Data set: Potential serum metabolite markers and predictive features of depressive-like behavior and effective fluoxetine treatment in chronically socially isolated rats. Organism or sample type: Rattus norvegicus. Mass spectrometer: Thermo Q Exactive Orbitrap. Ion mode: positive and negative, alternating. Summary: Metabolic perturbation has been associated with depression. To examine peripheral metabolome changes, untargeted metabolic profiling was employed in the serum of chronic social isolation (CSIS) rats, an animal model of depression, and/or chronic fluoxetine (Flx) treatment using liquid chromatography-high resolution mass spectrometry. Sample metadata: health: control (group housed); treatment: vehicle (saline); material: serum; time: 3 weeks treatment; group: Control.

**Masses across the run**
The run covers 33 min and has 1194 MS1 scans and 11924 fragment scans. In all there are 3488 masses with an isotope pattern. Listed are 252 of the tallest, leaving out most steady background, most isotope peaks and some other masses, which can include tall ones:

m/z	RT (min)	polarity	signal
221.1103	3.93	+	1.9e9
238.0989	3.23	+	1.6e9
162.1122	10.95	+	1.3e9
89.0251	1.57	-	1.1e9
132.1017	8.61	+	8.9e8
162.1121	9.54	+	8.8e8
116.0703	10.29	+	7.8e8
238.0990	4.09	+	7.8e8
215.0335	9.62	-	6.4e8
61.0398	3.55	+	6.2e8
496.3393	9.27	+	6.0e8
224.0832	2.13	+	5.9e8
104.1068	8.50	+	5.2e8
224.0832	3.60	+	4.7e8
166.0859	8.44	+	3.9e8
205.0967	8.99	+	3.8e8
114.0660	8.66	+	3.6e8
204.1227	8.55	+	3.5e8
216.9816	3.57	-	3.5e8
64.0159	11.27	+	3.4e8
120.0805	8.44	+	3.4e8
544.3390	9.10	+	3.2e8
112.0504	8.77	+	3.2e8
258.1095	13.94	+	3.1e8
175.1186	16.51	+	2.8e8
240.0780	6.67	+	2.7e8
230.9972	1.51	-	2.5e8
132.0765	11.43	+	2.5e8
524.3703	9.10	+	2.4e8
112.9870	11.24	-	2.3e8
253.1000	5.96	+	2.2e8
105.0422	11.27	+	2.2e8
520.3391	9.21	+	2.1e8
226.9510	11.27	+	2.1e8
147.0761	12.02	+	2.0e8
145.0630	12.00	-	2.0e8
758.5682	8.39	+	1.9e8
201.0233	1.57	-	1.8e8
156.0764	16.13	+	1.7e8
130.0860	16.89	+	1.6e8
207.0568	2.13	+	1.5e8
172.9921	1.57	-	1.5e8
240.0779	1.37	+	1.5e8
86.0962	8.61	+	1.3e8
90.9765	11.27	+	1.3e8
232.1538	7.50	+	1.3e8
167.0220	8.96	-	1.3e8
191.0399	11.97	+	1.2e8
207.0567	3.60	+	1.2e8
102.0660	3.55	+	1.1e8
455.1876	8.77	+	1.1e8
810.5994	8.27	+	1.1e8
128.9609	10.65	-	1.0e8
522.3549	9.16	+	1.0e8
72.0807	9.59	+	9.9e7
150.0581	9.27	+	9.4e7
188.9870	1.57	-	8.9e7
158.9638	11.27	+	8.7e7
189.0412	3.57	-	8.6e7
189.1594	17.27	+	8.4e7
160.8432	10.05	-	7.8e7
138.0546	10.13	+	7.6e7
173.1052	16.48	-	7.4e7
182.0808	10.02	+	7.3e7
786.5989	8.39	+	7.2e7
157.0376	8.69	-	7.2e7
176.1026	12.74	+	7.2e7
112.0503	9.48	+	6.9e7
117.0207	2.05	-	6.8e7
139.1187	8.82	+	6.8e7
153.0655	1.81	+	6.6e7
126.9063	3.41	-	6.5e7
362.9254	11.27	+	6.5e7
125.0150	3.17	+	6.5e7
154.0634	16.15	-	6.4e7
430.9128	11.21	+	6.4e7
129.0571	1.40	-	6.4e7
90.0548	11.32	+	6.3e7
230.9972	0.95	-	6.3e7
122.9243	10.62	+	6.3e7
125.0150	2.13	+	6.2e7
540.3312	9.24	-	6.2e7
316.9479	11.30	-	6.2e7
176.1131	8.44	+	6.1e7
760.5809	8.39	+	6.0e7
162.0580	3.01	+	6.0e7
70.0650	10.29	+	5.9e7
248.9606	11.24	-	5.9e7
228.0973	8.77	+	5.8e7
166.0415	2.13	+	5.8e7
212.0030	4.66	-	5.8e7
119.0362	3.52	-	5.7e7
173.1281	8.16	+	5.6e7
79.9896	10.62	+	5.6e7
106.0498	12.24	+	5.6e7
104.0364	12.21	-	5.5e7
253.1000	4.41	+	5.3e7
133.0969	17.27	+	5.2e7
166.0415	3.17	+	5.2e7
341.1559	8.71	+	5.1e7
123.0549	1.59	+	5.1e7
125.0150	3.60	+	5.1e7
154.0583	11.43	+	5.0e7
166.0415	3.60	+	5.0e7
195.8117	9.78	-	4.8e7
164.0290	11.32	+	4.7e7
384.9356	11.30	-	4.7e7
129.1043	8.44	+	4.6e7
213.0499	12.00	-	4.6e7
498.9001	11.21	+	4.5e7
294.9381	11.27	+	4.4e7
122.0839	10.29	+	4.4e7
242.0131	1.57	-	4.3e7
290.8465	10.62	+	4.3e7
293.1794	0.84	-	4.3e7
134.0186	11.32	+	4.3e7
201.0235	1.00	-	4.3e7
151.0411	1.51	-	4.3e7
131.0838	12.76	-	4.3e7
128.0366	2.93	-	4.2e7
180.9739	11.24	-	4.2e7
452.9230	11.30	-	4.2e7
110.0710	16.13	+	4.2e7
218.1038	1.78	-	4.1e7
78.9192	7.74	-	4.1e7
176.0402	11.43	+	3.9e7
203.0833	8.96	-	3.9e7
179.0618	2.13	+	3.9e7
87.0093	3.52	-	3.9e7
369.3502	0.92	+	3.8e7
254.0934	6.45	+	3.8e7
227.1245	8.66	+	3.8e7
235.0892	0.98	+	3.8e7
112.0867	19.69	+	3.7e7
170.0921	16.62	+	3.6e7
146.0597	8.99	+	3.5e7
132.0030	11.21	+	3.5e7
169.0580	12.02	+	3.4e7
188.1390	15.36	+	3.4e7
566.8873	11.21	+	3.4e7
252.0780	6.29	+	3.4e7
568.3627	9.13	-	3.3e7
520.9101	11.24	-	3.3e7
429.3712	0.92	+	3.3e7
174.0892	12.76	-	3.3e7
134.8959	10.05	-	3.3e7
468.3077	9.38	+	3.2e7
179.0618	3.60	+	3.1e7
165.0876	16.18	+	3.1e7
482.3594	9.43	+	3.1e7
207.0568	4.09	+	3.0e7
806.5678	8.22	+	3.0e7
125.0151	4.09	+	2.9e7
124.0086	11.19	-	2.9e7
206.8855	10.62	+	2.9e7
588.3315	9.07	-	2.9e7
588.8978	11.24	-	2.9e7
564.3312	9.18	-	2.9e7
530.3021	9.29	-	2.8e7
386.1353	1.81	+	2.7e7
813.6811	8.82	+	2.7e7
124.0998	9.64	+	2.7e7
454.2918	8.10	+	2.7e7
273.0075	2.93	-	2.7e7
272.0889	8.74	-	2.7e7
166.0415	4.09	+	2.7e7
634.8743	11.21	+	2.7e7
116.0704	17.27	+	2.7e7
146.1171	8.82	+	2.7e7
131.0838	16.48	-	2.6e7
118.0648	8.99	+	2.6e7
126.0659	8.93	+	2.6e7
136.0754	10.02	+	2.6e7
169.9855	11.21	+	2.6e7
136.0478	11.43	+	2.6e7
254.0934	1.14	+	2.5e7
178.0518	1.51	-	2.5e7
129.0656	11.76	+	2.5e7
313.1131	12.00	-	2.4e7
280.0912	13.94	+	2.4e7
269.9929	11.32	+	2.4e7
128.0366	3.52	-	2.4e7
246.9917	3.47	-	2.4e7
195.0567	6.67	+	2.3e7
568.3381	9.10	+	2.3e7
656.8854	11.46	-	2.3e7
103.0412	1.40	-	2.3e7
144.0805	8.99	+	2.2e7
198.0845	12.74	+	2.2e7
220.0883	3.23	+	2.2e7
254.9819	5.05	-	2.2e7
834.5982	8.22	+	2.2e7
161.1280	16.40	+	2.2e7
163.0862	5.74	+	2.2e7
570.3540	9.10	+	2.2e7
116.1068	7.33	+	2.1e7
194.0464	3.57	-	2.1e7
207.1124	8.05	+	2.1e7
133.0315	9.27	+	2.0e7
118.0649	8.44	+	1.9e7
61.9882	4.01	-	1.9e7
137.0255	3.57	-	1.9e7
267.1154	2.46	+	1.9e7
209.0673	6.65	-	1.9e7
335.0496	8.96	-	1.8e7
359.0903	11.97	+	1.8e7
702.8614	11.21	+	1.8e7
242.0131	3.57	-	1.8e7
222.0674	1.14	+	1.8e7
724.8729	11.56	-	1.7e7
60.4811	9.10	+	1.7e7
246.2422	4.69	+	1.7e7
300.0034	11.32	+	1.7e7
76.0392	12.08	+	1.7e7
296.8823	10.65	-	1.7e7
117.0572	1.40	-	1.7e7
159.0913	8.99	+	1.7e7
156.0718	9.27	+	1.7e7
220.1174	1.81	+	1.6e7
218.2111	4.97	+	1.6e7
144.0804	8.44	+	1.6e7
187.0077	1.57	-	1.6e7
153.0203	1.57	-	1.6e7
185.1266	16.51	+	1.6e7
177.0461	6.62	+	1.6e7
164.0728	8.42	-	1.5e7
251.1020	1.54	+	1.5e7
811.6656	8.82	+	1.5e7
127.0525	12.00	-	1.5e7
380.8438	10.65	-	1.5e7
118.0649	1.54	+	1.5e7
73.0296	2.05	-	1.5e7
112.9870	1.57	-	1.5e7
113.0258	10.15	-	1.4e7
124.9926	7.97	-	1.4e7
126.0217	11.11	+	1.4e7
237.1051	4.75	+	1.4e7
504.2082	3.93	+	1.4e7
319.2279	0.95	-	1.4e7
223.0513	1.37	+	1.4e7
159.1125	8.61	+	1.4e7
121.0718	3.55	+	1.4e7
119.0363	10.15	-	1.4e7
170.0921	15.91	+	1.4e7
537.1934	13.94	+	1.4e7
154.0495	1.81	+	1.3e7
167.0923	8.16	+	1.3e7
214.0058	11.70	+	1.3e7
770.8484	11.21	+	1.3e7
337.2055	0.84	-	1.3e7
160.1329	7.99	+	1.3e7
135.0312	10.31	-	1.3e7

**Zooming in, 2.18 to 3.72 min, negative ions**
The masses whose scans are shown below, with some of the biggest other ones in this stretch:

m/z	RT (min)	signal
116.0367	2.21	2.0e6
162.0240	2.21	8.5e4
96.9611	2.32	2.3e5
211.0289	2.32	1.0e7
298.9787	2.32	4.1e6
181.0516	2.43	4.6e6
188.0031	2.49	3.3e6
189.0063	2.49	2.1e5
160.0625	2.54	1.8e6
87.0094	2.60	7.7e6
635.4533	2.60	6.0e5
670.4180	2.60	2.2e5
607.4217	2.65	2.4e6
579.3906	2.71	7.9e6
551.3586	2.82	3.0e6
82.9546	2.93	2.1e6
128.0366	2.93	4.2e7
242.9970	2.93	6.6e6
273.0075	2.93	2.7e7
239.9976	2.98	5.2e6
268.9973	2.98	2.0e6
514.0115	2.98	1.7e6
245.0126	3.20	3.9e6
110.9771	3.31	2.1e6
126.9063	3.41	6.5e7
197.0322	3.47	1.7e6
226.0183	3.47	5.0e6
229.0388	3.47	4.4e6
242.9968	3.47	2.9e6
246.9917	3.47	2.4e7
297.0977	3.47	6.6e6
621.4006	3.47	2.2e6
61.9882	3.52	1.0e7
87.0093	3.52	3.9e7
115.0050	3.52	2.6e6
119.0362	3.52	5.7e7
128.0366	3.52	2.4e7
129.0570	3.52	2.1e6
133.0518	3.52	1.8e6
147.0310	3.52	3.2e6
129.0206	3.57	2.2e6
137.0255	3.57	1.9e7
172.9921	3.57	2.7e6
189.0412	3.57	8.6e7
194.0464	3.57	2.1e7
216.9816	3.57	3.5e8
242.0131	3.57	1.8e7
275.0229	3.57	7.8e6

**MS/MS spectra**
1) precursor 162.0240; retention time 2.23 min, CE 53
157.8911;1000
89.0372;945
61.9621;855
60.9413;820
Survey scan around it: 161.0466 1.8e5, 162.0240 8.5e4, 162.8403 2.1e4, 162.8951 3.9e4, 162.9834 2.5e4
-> Likely inorganic or metal-containing ion.

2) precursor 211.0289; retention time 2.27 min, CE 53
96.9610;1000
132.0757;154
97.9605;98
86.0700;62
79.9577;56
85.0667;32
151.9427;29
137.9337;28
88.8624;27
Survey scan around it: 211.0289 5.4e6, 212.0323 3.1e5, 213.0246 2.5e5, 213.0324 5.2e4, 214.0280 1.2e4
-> Likely inorganic or metal-containing ion.

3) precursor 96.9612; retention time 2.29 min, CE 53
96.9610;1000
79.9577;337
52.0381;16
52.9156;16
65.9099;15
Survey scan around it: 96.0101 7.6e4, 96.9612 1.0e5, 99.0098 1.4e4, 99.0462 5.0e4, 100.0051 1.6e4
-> Likely inorganic or metal-containing ion.

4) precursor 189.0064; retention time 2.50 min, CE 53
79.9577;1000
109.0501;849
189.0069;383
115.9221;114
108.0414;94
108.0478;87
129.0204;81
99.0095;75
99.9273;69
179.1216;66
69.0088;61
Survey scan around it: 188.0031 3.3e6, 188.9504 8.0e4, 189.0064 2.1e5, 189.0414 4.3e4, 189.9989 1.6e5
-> Mass differences fit SO3 to 109.0501.

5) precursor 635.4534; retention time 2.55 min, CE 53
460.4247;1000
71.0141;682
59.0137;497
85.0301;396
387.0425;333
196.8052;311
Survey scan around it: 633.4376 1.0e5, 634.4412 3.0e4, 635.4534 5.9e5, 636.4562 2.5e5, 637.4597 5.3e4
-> Ion formula probably C37H63O8-. A better scan would help confirm this.

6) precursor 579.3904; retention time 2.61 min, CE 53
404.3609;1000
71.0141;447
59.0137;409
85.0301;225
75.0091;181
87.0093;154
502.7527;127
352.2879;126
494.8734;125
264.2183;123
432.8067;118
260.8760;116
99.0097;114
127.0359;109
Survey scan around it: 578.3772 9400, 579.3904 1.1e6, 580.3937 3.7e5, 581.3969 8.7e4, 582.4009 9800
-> The ion is C33H55O8-. A better scan would help confirm this. Much of the strong signal is not assigned to this ion.

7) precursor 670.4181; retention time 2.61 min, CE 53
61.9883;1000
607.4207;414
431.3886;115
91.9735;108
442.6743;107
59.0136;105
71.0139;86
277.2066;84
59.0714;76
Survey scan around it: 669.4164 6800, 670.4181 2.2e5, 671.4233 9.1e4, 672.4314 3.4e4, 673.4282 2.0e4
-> No confident match or formula.

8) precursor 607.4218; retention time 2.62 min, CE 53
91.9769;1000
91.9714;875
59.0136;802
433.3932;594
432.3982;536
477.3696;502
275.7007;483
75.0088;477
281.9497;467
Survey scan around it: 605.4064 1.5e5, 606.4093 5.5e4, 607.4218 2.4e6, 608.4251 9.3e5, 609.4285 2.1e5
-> Ion formula probably C35H59O8-. A better scan would help confirm this.

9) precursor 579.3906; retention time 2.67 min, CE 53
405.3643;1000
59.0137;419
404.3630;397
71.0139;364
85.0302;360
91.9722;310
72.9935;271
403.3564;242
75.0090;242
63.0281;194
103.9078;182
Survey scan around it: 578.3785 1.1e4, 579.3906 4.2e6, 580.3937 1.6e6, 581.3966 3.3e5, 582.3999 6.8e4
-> The ion is C33H55O8-. A better scan would help confirm this.

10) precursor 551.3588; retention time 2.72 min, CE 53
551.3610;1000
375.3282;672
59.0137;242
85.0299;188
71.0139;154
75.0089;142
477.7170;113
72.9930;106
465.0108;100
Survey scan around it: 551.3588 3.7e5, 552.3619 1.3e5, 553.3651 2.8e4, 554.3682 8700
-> Mass differences fit C6H8O6 to 375.3282. Peaks explained: 375.3282 C25H43O2-, 85.0299 C4H5O2-, 75.0089 C2H3O3-, 72.9930 C2HO3-, 71.0139 C3H3O2-, 59.0137 C2H3O2-. [M-H]- of C31H52O8; a weak lead is CCCCCCCCCCCCCCCCCCCc1cc(O)cc(OC2OC(C(=O)O)C(O)C(O)C2O)c1 or something close to it.

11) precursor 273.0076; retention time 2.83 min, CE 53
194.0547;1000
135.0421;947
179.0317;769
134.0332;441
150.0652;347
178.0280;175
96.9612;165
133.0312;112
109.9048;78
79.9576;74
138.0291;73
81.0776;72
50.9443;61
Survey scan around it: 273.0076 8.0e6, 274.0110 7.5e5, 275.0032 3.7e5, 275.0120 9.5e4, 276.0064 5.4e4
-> Ion formula probably C10H9O7S-. Much of the strong signal is not assigned to this ion.

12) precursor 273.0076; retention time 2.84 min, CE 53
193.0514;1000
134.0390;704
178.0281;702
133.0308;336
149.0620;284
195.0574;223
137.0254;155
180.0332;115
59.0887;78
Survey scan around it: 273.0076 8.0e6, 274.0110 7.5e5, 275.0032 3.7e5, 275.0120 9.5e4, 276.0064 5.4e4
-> Mass differences fit SO3 to 193.0514. Assigned ions: 193.0514 C10H9O4-, 133.0308 C8H5O2-. [M-H]- of C10H10O7S; best candidate, uncertain: ferulic acid 4-sulfate, COc1cc(C=CC(=O)O)ccc1OS(=O)(=O)O. Class: Cinnamic acids and derivatives.
Possible structures for C10H10O7S [M-H]- (probability):
ferulic acid 4-sulfate, COc1cc(C=CC(=O)O)ccc1OS(=O)(=O)O (0.55)
Isoferulic acid 3-sulfate, COc1ccc(C=CC(=O)O)cc1OS(=O)(=O)O (0.09)
none of these (0.36)

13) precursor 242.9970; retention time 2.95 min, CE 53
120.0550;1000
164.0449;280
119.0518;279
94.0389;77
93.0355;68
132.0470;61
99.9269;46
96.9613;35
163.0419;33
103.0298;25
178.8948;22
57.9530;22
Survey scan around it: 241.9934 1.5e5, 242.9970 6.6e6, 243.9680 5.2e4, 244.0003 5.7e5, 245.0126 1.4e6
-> The ion is C9H7O6S-. A better scan would help confirm this. Much of the strong signal is not assigned to this ion.

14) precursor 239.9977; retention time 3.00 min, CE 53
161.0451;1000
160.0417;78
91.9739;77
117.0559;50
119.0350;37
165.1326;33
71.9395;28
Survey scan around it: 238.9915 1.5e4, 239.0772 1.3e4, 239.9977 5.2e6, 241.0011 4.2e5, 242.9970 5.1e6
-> The ion is C9H6NO5S-. A better scan would help confirm this. Much of the strong signal is not assigned to this ion.

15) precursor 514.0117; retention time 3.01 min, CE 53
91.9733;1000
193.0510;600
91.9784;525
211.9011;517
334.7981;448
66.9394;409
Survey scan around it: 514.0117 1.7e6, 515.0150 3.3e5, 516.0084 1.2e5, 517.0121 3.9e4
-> Likely inorganic or metal-containing ion.

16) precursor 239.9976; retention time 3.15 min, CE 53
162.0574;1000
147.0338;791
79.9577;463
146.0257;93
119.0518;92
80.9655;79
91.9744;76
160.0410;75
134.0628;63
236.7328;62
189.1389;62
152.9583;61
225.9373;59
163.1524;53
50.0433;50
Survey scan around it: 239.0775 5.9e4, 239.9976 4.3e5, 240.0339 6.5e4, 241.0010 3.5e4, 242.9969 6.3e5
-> C9H6NO5S-; most likely C9H7NO5S as [M-H]-. No structure assigned. A better scan would help confirm this.

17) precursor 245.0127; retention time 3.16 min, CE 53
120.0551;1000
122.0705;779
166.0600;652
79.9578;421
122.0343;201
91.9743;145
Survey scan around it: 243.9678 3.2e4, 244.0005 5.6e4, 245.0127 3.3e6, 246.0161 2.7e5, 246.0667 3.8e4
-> Ion formula probably C9H9O6S-. Much of the strong signal is not assigned to this ion.

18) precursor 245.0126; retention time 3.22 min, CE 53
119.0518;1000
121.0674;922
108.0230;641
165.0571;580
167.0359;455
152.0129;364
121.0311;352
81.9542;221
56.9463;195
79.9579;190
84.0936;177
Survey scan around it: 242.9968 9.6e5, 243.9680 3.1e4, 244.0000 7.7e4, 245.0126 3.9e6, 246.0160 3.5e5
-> Mass differences fit SO3 to 165.0571. Ion formula probably C9H9O6S-. A better scan would help confirm this.

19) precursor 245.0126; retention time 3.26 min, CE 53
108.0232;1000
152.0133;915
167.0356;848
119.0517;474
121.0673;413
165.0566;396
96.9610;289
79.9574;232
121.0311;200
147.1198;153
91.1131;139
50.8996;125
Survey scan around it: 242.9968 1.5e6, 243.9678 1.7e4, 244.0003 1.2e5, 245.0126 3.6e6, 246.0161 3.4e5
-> Mass differences fit SO3 to 165.0566. Assigned ions: 167.0356 C8H7O4-, 165.0566 C9H9O3-. C9H9O6S-; most likely C9H10O6S as [M-H]-. No structure assigned.

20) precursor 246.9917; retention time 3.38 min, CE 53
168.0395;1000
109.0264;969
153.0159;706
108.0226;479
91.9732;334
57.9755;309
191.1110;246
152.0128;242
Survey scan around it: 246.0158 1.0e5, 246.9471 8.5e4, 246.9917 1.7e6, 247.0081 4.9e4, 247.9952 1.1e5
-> C8H7O7S-; most likely C8H8O7S as [M-H]-. No structure assigned. Much of the strong signal is not assigned to this ion.

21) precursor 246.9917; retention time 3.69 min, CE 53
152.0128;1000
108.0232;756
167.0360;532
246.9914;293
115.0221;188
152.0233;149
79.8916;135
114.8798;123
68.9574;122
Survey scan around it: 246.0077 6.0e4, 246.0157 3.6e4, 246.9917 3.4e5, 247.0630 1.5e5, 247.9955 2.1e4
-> Mass differences fit SO3 to 167.0360. C8H7O7S-; most likely C8H8O7S as [M-H]-. No structure assigned. A better scan would help confirm this.
Possible structures for C8H8O7S [M-H]- (probability):
vanillic acid sulfateacid lactone, COc1cc(C(=O)O)ccc1OS(=O)(=O)O (0.32)
4-methoxy-3-(sulfooxy)benzoic acid, COc1ccc(C(=O)O)cc1OS(=O)(=O)O (0.06)
none of these (0.62)

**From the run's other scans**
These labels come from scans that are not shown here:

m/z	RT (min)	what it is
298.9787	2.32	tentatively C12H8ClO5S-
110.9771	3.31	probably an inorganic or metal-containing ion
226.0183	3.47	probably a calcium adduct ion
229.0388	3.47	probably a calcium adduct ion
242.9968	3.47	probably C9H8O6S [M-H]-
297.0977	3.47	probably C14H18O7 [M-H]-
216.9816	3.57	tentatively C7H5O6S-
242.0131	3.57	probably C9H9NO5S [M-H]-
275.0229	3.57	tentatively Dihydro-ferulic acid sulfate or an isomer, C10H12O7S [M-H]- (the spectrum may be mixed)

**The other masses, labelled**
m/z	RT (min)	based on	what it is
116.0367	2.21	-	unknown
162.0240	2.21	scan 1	probably an inorganic or metal-containing ion
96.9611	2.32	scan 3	probably an inorganic or metal-containing ion
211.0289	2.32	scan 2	probably an inorganic or metal-containing ion
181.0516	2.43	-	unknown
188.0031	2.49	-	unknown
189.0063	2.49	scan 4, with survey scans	probably an isotope peak of 188.0031
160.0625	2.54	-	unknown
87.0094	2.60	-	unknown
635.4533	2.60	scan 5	tentatively C37H63O8-
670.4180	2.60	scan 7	unknown
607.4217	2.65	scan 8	tentatively C35H59O8-
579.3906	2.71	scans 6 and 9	probably C33H55O8- (the spectrum may be mixed)
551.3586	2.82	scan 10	tentatively CCCCCCCCCCCCCCCCCCCc1cc(O)cc(OC2OC(C(=O)O)C(O)C(O)C2O)c1 or an isomer, C31H52O8 [M-H]-
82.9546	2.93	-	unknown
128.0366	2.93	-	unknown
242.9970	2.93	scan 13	probably C9H7O6S- (the spectrum may be mixed)
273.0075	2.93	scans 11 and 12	tentatively ferulic acid 4-sulfate, C10H10O7S [M-H]-
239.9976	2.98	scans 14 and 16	probably C9H7NO5S [M-H]-
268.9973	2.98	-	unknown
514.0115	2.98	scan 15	probably an inorganic or metal-containing ion
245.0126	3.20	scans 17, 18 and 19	probably C9H10O6S [M-H]-
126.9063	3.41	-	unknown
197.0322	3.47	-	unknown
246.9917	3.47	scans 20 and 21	probably C8H8O7S [M-H]- (the spectrum may be mixed)
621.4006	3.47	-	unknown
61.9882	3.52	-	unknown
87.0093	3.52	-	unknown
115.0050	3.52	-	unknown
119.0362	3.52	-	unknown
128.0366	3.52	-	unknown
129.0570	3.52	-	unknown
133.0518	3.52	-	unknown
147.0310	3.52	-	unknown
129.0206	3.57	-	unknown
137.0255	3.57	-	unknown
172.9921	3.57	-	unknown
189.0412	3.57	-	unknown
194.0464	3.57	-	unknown